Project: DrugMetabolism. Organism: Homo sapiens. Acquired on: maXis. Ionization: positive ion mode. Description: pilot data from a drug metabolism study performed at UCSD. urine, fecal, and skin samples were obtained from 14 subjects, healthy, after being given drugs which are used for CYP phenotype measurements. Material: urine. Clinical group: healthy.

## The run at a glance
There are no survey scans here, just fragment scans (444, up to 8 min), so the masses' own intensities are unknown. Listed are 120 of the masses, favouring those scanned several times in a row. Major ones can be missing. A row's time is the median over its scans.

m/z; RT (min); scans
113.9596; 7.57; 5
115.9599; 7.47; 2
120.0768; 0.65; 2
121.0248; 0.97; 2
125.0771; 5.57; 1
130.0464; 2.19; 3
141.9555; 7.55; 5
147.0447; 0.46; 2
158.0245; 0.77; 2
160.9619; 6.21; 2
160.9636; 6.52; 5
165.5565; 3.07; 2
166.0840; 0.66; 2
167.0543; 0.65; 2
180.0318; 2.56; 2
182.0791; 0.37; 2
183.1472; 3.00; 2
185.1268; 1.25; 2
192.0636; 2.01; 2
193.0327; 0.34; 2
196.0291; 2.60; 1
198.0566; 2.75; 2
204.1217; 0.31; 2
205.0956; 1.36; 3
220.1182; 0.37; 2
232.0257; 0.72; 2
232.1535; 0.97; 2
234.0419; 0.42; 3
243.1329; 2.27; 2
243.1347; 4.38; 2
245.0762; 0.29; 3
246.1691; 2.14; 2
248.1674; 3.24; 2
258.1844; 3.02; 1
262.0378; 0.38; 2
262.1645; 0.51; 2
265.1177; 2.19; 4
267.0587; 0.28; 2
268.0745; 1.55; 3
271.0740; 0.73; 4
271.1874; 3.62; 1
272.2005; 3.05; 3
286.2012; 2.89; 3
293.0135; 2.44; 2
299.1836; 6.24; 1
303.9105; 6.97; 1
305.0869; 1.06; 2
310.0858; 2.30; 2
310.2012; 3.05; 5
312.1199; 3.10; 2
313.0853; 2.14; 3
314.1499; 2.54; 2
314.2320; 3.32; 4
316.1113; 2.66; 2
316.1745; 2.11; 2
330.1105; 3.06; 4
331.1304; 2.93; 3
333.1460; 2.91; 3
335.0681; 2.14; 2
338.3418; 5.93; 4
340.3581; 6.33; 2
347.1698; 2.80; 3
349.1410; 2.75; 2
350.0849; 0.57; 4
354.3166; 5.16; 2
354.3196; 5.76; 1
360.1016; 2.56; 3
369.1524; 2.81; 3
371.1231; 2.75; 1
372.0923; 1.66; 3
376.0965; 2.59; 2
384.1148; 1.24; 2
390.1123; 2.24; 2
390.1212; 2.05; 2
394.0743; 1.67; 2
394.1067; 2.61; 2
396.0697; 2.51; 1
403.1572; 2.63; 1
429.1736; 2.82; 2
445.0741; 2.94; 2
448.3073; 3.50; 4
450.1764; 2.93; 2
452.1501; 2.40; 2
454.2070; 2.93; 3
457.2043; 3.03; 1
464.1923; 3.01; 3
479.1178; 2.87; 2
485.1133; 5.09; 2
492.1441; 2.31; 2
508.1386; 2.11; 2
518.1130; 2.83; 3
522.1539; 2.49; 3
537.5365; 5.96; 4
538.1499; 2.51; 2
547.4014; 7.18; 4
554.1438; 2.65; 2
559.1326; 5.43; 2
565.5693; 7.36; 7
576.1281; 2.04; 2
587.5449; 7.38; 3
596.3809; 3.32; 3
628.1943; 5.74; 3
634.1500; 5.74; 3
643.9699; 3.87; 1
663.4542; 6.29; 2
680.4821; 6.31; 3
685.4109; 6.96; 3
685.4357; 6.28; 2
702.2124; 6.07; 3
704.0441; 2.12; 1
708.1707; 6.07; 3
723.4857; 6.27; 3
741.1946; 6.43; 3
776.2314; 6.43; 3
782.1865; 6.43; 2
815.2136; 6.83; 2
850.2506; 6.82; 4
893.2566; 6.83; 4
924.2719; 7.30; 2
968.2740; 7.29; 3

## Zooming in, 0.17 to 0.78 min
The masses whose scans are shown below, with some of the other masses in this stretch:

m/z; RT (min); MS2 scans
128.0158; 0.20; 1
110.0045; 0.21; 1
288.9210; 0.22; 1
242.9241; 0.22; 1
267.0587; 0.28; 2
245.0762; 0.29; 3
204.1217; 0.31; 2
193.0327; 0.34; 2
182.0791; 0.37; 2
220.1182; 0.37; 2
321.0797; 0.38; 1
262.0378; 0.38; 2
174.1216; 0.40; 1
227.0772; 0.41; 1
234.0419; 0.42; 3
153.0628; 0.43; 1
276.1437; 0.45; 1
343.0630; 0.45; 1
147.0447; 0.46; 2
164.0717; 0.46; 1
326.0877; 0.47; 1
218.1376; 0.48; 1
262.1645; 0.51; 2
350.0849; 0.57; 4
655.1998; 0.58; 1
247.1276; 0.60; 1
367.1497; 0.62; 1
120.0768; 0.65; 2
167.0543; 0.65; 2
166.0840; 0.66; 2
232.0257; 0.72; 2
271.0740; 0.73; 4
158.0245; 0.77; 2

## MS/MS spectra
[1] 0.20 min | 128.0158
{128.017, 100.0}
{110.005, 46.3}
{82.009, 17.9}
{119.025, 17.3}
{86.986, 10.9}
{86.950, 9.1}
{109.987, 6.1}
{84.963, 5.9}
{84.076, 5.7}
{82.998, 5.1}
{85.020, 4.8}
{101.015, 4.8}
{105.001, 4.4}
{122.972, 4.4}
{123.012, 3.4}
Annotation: The ion is C5H6NOS+. A better scan would help confirm this.

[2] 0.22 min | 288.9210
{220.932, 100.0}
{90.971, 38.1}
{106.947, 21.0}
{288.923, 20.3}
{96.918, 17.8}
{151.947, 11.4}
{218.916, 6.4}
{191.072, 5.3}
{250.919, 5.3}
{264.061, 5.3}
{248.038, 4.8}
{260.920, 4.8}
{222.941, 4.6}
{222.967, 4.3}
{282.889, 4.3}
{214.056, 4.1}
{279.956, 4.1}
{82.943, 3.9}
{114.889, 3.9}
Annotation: Reads as inorganic or metal-containing ion. A better scan would help confirm this. Estimated probability 0.78.

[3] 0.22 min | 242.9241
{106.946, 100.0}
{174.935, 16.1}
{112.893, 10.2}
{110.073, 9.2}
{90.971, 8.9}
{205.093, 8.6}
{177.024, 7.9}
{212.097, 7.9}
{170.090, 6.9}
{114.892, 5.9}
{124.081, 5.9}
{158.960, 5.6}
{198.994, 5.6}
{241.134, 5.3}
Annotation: Reads as inorganic or metal-containing ion. Estimated probability 0.80.

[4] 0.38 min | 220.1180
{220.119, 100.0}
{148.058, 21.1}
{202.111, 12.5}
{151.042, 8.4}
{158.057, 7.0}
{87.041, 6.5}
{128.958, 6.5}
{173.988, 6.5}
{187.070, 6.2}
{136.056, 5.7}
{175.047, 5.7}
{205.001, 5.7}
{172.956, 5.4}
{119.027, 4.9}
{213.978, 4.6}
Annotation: The ion is C10H14N5O+. A better scan would help confirm this.

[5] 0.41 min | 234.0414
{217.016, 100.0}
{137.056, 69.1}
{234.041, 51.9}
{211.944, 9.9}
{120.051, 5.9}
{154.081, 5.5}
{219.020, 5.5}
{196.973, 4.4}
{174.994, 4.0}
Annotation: The ion is C8H12NO5S+. Estimated probability 0.98. Class: Organic sulfuric acids and derivatives. A better scan would help confirm this.
Peak assignments: m/z 234.041 C8H12NO5S+ (precursor) | m/z 217.016 C8H9O5S+ (loss of NH3)

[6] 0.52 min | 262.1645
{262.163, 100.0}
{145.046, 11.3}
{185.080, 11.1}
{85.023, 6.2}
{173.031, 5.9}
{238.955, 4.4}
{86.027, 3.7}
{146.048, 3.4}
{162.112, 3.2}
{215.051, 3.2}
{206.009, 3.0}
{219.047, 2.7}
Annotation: Tentative composition C12H24NO5+. A better scan would help confirm this.

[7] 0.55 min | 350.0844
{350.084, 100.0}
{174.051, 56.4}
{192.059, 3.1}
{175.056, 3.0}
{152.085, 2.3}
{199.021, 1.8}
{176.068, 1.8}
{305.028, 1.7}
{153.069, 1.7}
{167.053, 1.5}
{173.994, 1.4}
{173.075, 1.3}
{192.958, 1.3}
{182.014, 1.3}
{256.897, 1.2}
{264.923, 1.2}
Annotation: Likely Acetaminophen glucuronide, CC(=O)Nc1ccc(OC2OC(C(=O)O)C(O)C(O)C2O)cc1 or a close isomer (C14H17NO8, [M+Na]+). Estimated probability 0.87. Class: Organooxygen compounds.
Peak assignments: m/z 350.084 C14H17NNaO8+ (precursor) | m/z 174.051 C8H9NNaO2+ (loss of C6H8O6)

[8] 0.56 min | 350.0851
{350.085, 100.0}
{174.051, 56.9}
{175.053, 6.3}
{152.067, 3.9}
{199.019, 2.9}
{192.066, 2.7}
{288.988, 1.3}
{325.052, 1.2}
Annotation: Likely Acetaminophen glucuronide, CC(=O)Nc1ccc(OC2OC(C(=O)O)C(O)C(O)C2O)cc1 or a close isomer (C14H17NO8, [M+Na]+). Estimated probability 0.88. Class: Organooxygen compounds.
Peak assignments: m/z 350.085 C14H17NNaO8+ (precursor) | m/z 199.019 C6H8NaO6+ (loss of C8H9NO2) | m/z 192.066 C10H10NO3+ (loss of C4H7NaO5) | m/z 174.051 C8H9NNaO2+ (loss of C6H8O6) | m/z 152.067 C6H11NNaO2+ (loss of C8H6O6)

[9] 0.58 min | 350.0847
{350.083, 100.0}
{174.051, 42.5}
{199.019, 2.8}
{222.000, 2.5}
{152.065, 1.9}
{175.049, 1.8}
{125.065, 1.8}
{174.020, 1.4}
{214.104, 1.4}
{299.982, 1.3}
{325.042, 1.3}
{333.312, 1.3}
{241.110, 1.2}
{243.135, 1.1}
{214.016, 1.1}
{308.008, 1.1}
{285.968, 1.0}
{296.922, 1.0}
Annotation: Likely Acetaminophen glucuronide, CC(=O)Nc1ccc(OC2OC(C(=O)O)C(O)C(O)C2O)cc1 or a close isomer (C14H17NO8, [M+Na]+). Estimated probability 0.83. Class: Organooxygen compounds. A better scan would help confirm this.
Peak assignments: m/z 350.083 C14H17NNaO8+ (precursor) | m/z 199.019 C6H8NaO6+ (loss of C8H9NO2) | m/z 174.051 C8H9NNaO2+ (loss of C6H8O6)

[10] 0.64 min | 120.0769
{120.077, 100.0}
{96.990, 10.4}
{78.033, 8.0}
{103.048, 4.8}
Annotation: Tentative composition C3H10N3O2+. A better scan would help confirm this.

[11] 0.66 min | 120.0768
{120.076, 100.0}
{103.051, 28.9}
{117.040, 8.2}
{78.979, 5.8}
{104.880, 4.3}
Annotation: Likely formula C3H9N3O2 ([M+H]+, ion C3H10N3O2+). Estimated probability 0.72.
Peak assignments: m/z 120.076 C3H10N3O2+ (precursor) | m/z 103.051 C3H7N2O2+ (loss of NH3)
Chance of each structure for C3H9N3O2 [M+H]+: 2-aminoethoxyurea, NCCONC(N)=O (in silico): 0.11 | other: 0.89

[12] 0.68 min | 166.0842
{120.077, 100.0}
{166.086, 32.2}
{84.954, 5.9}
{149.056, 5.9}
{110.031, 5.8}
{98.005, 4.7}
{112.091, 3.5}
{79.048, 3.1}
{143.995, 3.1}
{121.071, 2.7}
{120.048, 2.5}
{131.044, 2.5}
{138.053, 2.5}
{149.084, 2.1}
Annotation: Tentative composition C9H12NO2+. A better scan would help confirm this.

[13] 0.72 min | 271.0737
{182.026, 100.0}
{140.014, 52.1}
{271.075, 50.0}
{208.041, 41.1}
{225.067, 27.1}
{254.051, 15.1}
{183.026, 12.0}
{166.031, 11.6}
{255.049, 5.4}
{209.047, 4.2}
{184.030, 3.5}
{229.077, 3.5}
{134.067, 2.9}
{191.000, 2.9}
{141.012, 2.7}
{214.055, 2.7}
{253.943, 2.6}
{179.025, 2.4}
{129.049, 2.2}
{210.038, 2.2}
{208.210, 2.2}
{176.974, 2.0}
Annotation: [M+H]+ of C11H14N2O4S, probably 3-(Cystein-S-yl)paracetamol, CC(=O)Nc1ccc(O)c(SCC(N)C(=O)O)c1. Estimated probability 0.74. Class: Carboxylic acids and derivatives.
Peak assignments: m/z 271.075 C11H15N2O4S+ (precursor) | m/z 225.067 C10H13N2O2S+ (loss of CH2O2) | m/z 208.041 C10H10NO2S+ (loss of CH5NO2) | m/z 182.026 C8H8NO2S+ (*Sc1cc(NC(C)=O)ccc1O) | m/z 166.031 C8H8NOS+ (loss of C3H7NO3)
Chance of each structure for C11H14N2O4S [M+H]+: 3-(Cystein-S-yl)paracetamol, CC(=O)Nc1ccc(O)c(SCC(N)C(=O)O)c1: 0.74 | other: 0.26

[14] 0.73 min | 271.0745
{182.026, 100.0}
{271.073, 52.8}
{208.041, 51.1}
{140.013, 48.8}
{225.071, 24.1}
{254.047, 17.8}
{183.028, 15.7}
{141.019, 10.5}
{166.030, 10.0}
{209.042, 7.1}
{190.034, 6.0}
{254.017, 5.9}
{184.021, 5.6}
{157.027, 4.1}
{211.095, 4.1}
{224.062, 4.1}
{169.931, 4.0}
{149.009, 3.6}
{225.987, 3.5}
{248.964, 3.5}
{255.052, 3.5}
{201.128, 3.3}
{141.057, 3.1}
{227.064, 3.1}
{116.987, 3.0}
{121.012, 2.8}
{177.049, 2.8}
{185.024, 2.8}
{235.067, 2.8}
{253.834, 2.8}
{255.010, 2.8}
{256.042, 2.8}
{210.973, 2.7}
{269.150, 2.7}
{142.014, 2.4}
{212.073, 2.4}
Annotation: [M+H]+ of C11H14N2O4S, probably 3-(Cystein-S-yl)paracetamol, CC(=O)Nc1ccc(O)c(SCC(N)C(=O)O)c1. Estimated probability 0.74. Class: Carboxylic acids and derivatives.
Peak assignments: m/z 271.073 C11H15N2O4S+ (precursor) | m/z 254.047 C11H12NO4S+ (loss of NH3) | m/z 211.095 C11H15O4+ (loss of N2S) | m/z 208.041 C10H10NO2S+ (loss of CH5NO2) | m/z 182.026 C8H8NO2S+ (*Sc1cc(NC(C)=O)ccc1O)
Chance of each structure for C11H14N2O4S [M+H]+: 3-(Cystein-S-yl)paracetamol, CC(=O)Nc1ccc(O)c(SCC(N)C(=O)O)c1: 0.74 | other: 0.26

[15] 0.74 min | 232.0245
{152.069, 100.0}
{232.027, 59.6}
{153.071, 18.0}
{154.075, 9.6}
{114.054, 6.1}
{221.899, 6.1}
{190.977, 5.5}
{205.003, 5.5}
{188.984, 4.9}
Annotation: [M+H]+ of C8H9NO5S; best candidate, uncertain: Paracetamol sulfate, CC(=O)Nc1ccc(OS(=O)(=O)O)cc1. A better scan would help confirm this. Estimated probability 0.53.
Peak assignments: m/z 232.027 C8H10NO5S+ (precursor) | m/z 188.984 C6H5O5S+ (loss of C2H5N) | m/z 152.069 C8H10NO2+ (loss of SO3) | m/z 114.054 C5H8NO2+ (loss of C3H2O3S)
Chance of each structure for C8H9NO5S [M+H]+: Paracetamol sulfate, CC(=O)Nc1ccc(OS(=O)(=O)O)cc1: 0.53 | other: 0.47

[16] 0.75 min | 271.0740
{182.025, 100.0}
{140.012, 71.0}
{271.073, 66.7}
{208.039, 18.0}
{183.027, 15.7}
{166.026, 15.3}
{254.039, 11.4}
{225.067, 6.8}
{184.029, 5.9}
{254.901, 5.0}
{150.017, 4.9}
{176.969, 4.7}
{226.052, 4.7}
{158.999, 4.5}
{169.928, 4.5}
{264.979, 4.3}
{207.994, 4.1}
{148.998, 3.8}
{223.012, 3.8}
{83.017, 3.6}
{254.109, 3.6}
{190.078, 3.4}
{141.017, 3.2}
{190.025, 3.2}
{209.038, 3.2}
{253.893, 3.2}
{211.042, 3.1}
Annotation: [M+H]+ of C11H14N2O4S, probably 3-(Cystein-S-yl)paracetamol, CC(=O)Nc1ccc(O)c(SCC(N)C(=O)O)c1. Estimated probability 0.74. Class: Carboxylic acids and derivatives.
Peak assignments: m/z 271.073 C11H15N2O4S+ (precursor) | m/z 226.052 C10H12NO3S+ (loss of CH3NO) | m/z 225.067 C10H13N2O2S+ (loss of CH2O2) | m/z 182.025 C8H8NO2S+ (*Sc1cc(NC(C)=O)ccc1O) | m/z 150.017 C7H4NO3+ (loss of C4H11NOS)
Chance of each structure for C11H14N2O4S [M+H]+: 3-(Cystein-S-yl)paracetamol, CC(=O)Nc1ccc(O)c(SCC(N)C(=O)O)c1: 0.74 | other: 0.26

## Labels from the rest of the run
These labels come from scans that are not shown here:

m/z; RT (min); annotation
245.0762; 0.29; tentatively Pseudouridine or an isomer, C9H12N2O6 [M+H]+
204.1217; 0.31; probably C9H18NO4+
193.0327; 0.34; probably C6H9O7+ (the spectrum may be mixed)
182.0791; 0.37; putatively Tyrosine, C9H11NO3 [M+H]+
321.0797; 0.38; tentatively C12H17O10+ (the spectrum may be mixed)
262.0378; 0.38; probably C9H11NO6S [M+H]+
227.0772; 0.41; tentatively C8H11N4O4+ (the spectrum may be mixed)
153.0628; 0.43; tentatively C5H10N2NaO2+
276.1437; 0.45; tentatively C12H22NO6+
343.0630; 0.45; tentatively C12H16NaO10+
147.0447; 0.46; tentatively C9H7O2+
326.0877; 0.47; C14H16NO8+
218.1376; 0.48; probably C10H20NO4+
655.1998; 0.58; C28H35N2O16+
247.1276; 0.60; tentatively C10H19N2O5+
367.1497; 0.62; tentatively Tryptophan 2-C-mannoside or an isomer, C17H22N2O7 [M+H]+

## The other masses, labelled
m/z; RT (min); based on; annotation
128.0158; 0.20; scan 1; probably C5H6NOS+
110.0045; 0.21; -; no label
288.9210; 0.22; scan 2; probably an inorganic or metal-containing ion
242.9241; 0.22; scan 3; probably an inorganic or metal-containing ion
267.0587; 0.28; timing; probably [M+Na]+ of the molecule that gives 245.0762 (tentatively Pseudouridine or an isomer)
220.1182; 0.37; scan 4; probably C10H14N5O+
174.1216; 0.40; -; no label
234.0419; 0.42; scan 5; probably C8H12NO5S+
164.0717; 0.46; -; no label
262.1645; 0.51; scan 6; tentatively C12H24NO5+
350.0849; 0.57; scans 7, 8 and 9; likely Acetaminophen glucuronide or an isomer, C14H17NO8 [M+Na]+
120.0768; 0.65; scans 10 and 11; probably C3H9N3O2 [M+H]+
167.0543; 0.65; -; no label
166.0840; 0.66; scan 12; tentatively C9H12NO2+
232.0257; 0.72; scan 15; tentatively Paracetamol sulfate, C8H9NO5S [M+H]+
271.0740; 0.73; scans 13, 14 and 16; likely 3-(Cystein-S-yl)paracetamol, C11H14N2O4S [M+H]+
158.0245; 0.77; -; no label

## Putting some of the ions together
- At 0.29 min, 2 masses probably come from one molecule, tentatively Pseudouridine or an isomer (C9H12N2O6): 245.0762 [M+H]+ and 267.0587 [M+Na]+.